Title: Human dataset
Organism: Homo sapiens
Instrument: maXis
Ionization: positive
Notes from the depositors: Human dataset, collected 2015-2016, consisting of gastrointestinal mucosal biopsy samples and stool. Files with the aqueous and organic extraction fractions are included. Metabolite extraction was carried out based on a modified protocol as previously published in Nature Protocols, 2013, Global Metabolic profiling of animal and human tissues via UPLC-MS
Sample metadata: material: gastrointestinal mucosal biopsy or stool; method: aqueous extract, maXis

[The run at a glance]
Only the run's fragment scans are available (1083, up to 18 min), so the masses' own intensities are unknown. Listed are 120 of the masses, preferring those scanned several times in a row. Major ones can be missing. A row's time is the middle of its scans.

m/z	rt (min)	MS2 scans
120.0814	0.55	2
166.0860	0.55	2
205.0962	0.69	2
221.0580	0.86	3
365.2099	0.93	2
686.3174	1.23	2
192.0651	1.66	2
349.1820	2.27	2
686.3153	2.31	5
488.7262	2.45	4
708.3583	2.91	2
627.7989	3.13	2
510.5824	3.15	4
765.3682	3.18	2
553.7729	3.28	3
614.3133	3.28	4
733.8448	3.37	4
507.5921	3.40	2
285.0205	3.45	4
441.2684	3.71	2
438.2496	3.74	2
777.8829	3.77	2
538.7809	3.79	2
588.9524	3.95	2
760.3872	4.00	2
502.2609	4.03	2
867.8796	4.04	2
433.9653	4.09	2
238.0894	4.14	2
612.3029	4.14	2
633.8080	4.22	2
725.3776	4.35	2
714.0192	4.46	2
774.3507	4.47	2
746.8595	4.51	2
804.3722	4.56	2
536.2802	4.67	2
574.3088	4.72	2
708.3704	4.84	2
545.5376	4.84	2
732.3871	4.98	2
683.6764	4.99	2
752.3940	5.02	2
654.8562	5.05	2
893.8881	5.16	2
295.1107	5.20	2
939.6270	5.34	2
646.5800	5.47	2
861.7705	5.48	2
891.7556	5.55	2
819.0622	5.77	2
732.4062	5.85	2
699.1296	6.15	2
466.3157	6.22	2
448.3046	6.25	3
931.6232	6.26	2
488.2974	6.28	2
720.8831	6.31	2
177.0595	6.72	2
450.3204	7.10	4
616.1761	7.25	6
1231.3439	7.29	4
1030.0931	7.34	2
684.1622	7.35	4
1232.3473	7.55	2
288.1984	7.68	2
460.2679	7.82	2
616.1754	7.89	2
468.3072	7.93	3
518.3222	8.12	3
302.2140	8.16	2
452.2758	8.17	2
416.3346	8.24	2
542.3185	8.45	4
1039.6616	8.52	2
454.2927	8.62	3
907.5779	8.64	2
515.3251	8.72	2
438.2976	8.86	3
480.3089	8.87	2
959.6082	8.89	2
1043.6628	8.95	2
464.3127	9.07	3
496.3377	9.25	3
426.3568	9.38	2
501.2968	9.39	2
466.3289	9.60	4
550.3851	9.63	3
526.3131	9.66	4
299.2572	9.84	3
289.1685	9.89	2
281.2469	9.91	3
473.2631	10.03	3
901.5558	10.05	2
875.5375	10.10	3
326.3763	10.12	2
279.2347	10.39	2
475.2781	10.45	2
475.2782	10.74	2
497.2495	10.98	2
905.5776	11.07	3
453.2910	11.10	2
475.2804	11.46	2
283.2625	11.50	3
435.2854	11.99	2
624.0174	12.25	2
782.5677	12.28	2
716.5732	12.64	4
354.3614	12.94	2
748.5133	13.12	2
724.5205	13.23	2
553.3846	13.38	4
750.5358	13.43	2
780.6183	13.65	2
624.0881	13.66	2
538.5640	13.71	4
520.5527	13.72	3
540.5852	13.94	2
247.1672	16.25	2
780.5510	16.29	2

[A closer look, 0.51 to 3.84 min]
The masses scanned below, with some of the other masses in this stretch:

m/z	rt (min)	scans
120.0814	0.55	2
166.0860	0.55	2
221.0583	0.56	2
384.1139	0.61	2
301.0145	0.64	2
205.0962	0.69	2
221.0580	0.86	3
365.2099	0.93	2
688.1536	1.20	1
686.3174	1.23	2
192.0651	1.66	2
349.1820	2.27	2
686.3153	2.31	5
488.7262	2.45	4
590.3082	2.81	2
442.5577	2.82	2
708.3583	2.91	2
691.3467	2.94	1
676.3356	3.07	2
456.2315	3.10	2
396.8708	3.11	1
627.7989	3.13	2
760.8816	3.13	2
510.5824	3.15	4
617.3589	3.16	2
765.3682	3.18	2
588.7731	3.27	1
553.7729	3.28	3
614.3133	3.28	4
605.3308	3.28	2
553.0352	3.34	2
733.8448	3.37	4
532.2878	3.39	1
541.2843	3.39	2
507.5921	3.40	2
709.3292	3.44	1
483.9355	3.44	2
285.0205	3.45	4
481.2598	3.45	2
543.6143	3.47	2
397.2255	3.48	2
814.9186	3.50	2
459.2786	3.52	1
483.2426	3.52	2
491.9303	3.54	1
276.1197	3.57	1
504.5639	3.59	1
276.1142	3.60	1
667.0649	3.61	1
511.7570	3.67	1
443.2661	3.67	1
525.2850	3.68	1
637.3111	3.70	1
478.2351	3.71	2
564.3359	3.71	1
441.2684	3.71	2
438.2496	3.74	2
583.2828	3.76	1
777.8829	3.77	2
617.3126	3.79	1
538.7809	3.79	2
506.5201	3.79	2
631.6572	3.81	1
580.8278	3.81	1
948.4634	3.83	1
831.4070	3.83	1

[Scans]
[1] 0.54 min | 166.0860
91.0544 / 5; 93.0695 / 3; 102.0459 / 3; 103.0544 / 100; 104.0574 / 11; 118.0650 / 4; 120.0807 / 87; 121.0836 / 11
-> Phenylalanine, NC(Cc1ccccc1)C(=O)O; C9H11NO2, [M+H]+. No standard was run. Class: Carboxylic acids and derivatives.
Possible structures for C9H11NO2 [M+H]+ (probability): Phenylalanine, NC(Cc1ccccc1)C(=O)O 0.92; other 0.08

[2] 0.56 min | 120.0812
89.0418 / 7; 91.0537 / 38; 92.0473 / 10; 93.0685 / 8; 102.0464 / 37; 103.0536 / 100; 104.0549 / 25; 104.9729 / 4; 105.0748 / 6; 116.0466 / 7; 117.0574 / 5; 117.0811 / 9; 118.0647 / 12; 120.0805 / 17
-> Fragments: 103.0536 C8H7+, 93.0685 C7H9+, 91.0537 C7H7+. Ion formula C8H10N+; adduct and structure open.

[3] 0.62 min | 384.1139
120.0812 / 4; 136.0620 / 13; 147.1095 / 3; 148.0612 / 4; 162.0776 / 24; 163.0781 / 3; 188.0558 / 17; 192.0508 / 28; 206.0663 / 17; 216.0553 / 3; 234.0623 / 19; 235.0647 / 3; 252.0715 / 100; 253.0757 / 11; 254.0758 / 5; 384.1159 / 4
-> Characteristic ions: 136.0620 protonated adenine. C14H17N5O8, [M+H]+: S-N6-succinyladenosine or an isomer (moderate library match). O=C(O)CC(Nc1ncnc2c1ncn2C1OC(CO)C(O)C1O)C(=O)O. (Nucleosides, nucleotides, and analogues / Purine nucleosides)

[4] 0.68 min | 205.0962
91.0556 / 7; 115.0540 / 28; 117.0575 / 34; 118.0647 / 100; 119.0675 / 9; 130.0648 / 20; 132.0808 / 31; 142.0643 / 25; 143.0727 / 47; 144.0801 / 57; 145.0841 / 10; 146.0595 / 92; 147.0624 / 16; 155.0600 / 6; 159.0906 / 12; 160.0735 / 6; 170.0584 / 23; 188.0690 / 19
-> Assigned product ions: 146.0595 C9H8NO+, 118.0647 C8H8N+. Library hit: Tryptophan; C11H12N2O2; [M+H]+; NC(Cc1c[nH]c2ccccc12)C(=O)O. (Indoles and derivatives)

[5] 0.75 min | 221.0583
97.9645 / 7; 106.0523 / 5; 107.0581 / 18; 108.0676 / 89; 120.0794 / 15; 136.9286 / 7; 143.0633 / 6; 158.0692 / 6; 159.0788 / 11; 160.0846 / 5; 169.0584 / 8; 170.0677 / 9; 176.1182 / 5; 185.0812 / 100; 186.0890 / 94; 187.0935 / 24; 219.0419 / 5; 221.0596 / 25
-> Likely formula C10H9ClN4 ([M+H]+, ion C10H10ClN4+).
Possible structures for C10H9ClN4 [M+H]+ (probability): 4-N-(6-chloropyridazin-3-yl)benzene-1,4-diamine, Nc1ccc(Nc2ccc(Cl)nn2)cc1 0.28; 4-N-(5-chloropyrimidin-2-yl)benzene-1,4-diamine, Nc1ccc(Nc2ncc(Cl)cn2)cc1 0.04; Nc1ccc(Nc2nccc(Cl)n2)cc1 (in silico) 0.03; other 0.65

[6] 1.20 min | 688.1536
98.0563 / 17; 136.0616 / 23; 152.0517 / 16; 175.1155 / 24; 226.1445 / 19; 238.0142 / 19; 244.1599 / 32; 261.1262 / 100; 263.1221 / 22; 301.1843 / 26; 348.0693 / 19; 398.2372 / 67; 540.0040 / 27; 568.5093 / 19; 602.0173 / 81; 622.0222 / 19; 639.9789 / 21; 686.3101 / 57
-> Fragments: 175.1155 C9H19OS+, 152.0517 C8H10NS+. [M+H]+ of C21H35N7O13P2S; best candidate, uncertain: 3'-Dephosphocoenzyme A, CC(C)(COP(=O)(O)OP(=O)(O)OCC1OC(n2cnc3c(N)ncnc32)C(O)C1O)C(O)C(=O)NCCC(=O)NCCS.
Possible structures for C21H35N7O13P2S [M+H]+ (probability): 3'-Dephosphocoenzyme A, CC(C)(COP(=O)(O)OP(=O)(O)OCC1OC(n2cnc3c(N)ncnc32)C(O)C1O)C(O)C(=O)NCCC(=O)NCCS 0.58; other 0.42

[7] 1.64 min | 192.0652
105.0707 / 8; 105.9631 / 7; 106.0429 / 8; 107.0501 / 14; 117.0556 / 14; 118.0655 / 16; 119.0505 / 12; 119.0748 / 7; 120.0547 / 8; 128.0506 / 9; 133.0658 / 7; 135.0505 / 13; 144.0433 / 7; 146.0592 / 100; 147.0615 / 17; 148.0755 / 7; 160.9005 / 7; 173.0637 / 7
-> Fragments: 146.0592 C9H8NO+, 128.0506 C9H6N+, 119.0505 C8H7O+, 118.0655 C8H8N+, 107.0501 C7H7O+, 105.0707 C8H9+. Likely formula C10H9NO3 ([M+H]+, ion C10H10NO3+). Class: Indoles and derivatives.

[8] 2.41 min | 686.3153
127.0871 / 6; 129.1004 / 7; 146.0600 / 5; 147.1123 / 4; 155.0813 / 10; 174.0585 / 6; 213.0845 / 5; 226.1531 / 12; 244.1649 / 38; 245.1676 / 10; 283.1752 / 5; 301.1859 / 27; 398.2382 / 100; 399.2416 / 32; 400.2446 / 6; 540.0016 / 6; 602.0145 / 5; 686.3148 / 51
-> Assigned ions: 244.1649 C11H22N3O3+, 174.0585 C7H12NO2S+, 155.0813 C7H11N2O2+, 127.0871 C6H11N2O+. Likely formula C29H47N7O10S ([M+H]+, ion C29H48N7O10S+). Class: Polypeptides.
Possible structures for C29H47N7O10S [M+H]+ (probability): CSCCC(NC(C)=O)C(=O)NC(CC(=O)O)C(=O)N1CCCC1C(=O)NCC(=O)N1CCCC1C(=O)NC(CCCCN)C(=O)O (in silico) 0.21; other 0.79

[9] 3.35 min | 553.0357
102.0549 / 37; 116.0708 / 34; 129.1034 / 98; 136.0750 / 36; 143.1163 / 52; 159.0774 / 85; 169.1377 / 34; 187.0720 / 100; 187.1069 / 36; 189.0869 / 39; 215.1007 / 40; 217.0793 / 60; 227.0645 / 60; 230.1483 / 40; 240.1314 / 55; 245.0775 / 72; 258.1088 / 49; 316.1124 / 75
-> By mass alone: 116.0708 C5H10NO2+, 102.0549 C4H8NO2+. No confident formula. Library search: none.

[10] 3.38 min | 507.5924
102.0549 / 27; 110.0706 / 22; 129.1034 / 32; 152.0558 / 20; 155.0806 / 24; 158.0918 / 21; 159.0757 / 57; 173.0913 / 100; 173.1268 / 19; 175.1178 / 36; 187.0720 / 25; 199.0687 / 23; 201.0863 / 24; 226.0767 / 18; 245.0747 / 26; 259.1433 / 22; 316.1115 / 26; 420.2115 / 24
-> By mass alone: 102.0549 C4H8NO2+. No confident formula. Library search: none.

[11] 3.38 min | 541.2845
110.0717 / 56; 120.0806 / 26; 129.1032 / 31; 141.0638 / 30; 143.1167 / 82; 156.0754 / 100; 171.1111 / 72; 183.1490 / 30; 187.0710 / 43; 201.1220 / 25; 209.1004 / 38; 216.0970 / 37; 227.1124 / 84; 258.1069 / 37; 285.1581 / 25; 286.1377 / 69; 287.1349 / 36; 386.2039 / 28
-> No confident formula. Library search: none.

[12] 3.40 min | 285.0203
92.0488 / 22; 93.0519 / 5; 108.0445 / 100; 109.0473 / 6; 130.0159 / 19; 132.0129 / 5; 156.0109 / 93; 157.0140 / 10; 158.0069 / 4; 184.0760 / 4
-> Assigned product ions: 156.0109 C6H6NO2S+, 130.0159 C4H5ClN3+, 108.0445 C6H6NO+, 92.0488 C6H6N+. Likely Sulfachloropyridazine, Nc1ccc(S(=O)(=O)Nc2ccc(Cl)nn2)cc1 (C10H9ClN4O2S, [M+H]+). Class: Benzene and substituted derivatives.
Possible structures for C10H9ClN4O2S [M+H]+ (probability): Sulfachloropyridazine, Nc1ccc(S(=O)(=O)Nc2ccc(Cl)nn2)cc1 0.77; Sulfaclozine, Nc1ccc(S(=O)(=O)Nc2cncc(Cl)n2)cc1 0.04; other 0.19

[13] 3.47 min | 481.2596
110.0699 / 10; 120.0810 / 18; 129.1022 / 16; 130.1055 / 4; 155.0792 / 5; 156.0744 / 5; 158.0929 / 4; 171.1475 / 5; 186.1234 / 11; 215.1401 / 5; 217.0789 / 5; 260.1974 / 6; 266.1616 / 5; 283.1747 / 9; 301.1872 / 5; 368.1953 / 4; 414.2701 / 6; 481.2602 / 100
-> No confident formula. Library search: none.

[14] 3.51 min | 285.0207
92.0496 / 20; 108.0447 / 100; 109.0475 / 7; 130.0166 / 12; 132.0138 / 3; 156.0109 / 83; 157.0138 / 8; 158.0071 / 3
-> Fragments: 156.0109 C6H6NO2S+, 130.0166 C4H5ClN3+, 108.0447 C6H6NO+, 92.0496 C6H6N+. Likely Sulfachloropyridazine, Nc1ccc(S(=O)(=O)Nc2ccc(Cl)nn2)cc1 (C10H9ClN4O2S, [M+H]+). Class: Benzene and substituted derivatives.
Possible structures for C10H9ClN4O2S [M+H]+ (probability): Sulfachloropyridazine, Nc1ccc(S(=O)(=O)Nc2ccc(Cl)nn2)cc1 0.78; Sulfaclozine, Nc1ccc(S(=O)(=O)Nc2cncc(Cl)n2)cc1 0.04; other 0.18

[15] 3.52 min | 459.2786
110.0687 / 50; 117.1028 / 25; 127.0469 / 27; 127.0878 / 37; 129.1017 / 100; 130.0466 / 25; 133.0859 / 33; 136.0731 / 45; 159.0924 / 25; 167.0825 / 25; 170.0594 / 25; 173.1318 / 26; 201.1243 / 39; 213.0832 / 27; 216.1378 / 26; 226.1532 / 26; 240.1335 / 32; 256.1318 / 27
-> By mass alone: 127.0878 C6H11N2O+, 117.1028 C5H13N2O+. No confident formula. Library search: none.

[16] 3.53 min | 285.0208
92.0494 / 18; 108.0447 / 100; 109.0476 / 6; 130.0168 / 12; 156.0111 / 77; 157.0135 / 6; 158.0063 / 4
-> Fragment formulas: 156.0111 C6H6NO2S+, 130.0168 C4H5ClN3+, 108.0447 C6H6NO+, 92.0494 C6H6N+. Likely Sulfachloropyridazine, Nc1ccc(S(=O)(=O)Nc2ccc(Cl)nn2)cc1 (C10H9ClN4O2S, [M+H]+). Class: Benzene and substituted derivatives.
Possible structures for C10H9ClN4O2S [M+H]+ (probability): Sulfachloropyridazine, Nc1ccc(S(=O)(=O)Nc2ccc(Cl)nn2)cc1 0.78; Sulfaclozine, Nc1ccc(S(=O)(=O)Nc2cncc(Cl)n2)cc1 0.04; other 0.18

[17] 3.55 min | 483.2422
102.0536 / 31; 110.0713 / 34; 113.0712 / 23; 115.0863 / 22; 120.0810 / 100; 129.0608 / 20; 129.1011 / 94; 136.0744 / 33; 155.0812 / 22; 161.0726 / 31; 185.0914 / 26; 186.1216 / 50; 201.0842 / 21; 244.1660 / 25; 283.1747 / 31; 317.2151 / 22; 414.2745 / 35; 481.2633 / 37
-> By mass alone: 115.0863 C5H11N2O+, 113.0712 C5H9N2O+, 102.0536 C4H8NO2+. No confident formula. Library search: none.

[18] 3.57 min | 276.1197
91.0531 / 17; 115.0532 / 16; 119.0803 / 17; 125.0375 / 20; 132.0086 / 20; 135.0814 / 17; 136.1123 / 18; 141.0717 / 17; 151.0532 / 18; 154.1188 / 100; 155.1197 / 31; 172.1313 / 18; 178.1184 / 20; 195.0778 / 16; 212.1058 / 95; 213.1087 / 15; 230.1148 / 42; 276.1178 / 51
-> Mass differences fit CH2O2 to 230.1148, CH2O2 + H2O to 212.1058. By mass alone: 136.1123 C9H14N+, 119.0803 C4H11N2O2+. No confident formula. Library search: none.

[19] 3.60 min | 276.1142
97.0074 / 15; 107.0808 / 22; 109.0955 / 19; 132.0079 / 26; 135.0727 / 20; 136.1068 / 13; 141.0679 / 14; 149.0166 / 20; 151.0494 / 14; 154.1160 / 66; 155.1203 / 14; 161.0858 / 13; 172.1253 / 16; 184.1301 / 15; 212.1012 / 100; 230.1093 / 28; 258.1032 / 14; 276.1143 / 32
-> Mass differences fit H2O to 258.1032, CH2O2 to 230.1093. No confident formula. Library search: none.

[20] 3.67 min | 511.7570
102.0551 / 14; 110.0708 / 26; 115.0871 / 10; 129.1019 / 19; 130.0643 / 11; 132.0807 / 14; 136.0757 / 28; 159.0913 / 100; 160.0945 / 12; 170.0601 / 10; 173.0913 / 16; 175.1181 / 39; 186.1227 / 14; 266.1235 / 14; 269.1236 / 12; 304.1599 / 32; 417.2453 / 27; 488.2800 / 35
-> By mass alone: 115.0871 C5H11N2O+, 102.0551 C4H8NO2+. No confident formula. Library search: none.

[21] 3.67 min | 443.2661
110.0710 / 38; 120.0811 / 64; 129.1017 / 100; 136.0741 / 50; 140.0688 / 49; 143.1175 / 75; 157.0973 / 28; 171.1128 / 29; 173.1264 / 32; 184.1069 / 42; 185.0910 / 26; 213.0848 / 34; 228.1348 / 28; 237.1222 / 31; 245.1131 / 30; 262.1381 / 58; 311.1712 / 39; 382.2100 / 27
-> No confident formula. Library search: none.

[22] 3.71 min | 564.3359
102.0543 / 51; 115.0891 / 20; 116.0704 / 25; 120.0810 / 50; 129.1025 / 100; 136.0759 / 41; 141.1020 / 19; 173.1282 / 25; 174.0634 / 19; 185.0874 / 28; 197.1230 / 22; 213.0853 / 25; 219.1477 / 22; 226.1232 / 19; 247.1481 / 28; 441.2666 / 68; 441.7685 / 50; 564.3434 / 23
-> By mass alone: 116.0704 C5H10NO2+, 102.0543 C4H8NO2+. No confident formula. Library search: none.

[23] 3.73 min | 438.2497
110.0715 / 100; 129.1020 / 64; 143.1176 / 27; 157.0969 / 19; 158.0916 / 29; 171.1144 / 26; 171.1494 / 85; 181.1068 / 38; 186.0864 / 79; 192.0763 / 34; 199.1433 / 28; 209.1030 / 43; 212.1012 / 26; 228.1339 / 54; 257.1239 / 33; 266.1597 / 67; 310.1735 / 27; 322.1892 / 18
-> No confident formula. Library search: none.

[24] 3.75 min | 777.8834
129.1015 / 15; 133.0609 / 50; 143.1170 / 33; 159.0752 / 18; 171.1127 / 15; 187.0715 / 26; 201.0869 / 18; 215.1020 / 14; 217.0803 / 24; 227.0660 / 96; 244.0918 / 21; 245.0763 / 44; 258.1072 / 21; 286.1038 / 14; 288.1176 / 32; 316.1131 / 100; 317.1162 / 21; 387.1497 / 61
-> No confident formula. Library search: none.

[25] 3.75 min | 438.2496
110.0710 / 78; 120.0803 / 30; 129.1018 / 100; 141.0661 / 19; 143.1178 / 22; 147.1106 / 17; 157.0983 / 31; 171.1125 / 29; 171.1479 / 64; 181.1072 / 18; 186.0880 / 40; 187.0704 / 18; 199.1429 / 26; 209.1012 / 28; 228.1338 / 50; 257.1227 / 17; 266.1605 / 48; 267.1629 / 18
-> No confident formula. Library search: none.

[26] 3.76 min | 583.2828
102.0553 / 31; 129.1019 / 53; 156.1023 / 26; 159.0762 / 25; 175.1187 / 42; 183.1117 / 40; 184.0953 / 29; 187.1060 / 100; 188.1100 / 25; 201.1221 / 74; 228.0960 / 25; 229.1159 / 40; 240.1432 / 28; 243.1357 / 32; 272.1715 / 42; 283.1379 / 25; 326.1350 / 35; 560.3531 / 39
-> By mass alone: 102.0553 C4H8NO2+. No confident formula. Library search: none.

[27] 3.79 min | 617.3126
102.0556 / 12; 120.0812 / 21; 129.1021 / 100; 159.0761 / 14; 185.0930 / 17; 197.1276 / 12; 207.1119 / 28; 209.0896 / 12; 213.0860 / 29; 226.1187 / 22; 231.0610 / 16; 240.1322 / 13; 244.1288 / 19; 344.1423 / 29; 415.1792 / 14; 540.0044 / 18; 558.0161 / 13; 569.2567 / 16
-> By mass alone: 102.0556 C4H8NO2+. No confident formula. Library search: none.

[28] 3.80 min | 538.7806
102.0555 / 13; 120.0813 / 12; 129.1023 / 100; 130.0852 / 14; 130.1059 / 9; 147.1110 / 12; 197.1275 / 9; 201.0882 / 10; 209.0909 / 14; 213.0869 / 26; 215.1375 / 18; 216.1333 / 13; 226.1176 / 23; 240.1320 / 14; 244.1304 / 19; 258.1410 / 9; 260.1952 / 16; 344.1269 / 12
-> By mass alone: 147.1110 C6H15N2O2+, 102.0555 C4H8NO2+. No confident formula. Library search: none.

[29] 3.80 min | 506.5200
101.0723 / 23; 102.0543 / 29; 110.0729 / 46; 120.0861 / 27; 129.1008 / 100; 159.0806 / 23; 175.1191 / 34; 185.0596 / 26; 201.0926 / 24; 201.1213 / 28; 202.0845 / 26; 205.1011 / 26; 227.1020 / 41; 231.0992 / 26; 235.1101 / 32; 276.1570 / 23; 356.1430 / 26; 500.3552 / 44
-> By mass alone: 102.0543 C4H8NO2+, 101.0723 C4H9N2O+. No confident formula. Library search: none.

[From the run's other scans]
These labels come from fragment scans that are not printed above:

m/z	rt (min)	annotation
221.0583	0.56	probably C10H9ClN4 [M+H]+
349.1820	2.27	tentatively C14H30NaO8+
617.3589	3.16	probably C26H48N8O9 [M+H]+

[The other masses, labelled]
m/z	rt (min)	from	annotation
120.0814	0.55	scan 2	C8H10N+
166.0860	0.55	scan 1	Phenylalanine, C9H11NO2 [M+H]+
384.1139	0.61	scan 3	tentatively S-N6-succinyladenosine or an isomer, C14H17N5O8 [M+H]+
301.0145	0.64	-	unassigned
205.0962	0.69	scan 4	putatively Tryptophan, C11H12N2O2 [M+H]+
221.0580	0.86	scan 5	probably C10H9ClN4 [M+H]+
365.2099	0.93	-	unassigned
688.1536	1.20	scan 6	tentatively 3'-Dephosphocoenzyme A, C21H35N7O13P2S [M+H]+
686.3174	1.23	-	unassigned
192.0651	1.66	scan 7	probably C10H9NO3 [M+H]+
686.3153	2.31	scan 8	probably C29H47N7O10S [M+H]+
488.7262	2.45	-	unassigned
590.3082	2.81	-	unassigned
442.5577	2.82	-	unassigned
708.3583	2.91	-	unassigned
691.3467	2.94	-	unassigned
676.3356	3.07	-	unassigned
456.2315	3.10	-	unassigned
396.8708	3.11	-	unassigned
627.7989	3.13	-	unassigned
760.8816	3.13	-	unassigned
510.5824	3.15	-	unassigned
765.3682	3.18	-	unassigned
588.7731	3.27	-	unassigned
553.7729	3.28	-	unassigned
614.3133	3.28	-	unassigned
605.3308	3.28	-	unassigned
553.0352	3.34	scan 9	unassigned
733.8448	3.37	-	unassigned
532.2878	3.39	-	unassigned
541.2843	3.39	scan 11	unassigned
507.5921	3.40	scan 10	unassigned
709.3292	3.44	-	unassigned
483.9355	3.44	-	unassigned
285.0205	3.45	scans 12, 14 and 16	likely Sulfachloropyridazine, C10H9ClN4O2S [M+H]+, often an added standard
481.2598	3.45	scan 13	unassigned
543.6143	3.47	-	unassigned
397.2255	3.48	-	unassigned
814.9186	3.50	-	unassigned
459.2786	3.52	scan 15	unassigned
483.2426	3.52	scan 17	unassigned
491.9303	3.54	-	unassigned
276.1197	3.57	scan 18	unassigned
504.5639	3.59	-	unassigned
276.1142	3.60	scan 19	unassigned
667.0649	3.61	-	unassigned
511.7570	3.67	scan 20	unassigned
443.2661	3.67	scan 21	unassigned
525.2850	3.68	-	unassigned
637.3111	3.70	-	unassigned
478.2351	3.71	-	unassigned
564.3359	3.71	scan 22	unassigned
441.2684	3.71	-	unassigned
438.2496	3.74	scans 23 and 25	unassigned
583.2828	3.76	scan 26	unassigned
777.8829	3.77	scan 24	unassigned
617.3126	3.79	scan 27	unassigned
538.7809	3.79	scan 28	unassigned
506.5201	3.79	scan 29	unassigned
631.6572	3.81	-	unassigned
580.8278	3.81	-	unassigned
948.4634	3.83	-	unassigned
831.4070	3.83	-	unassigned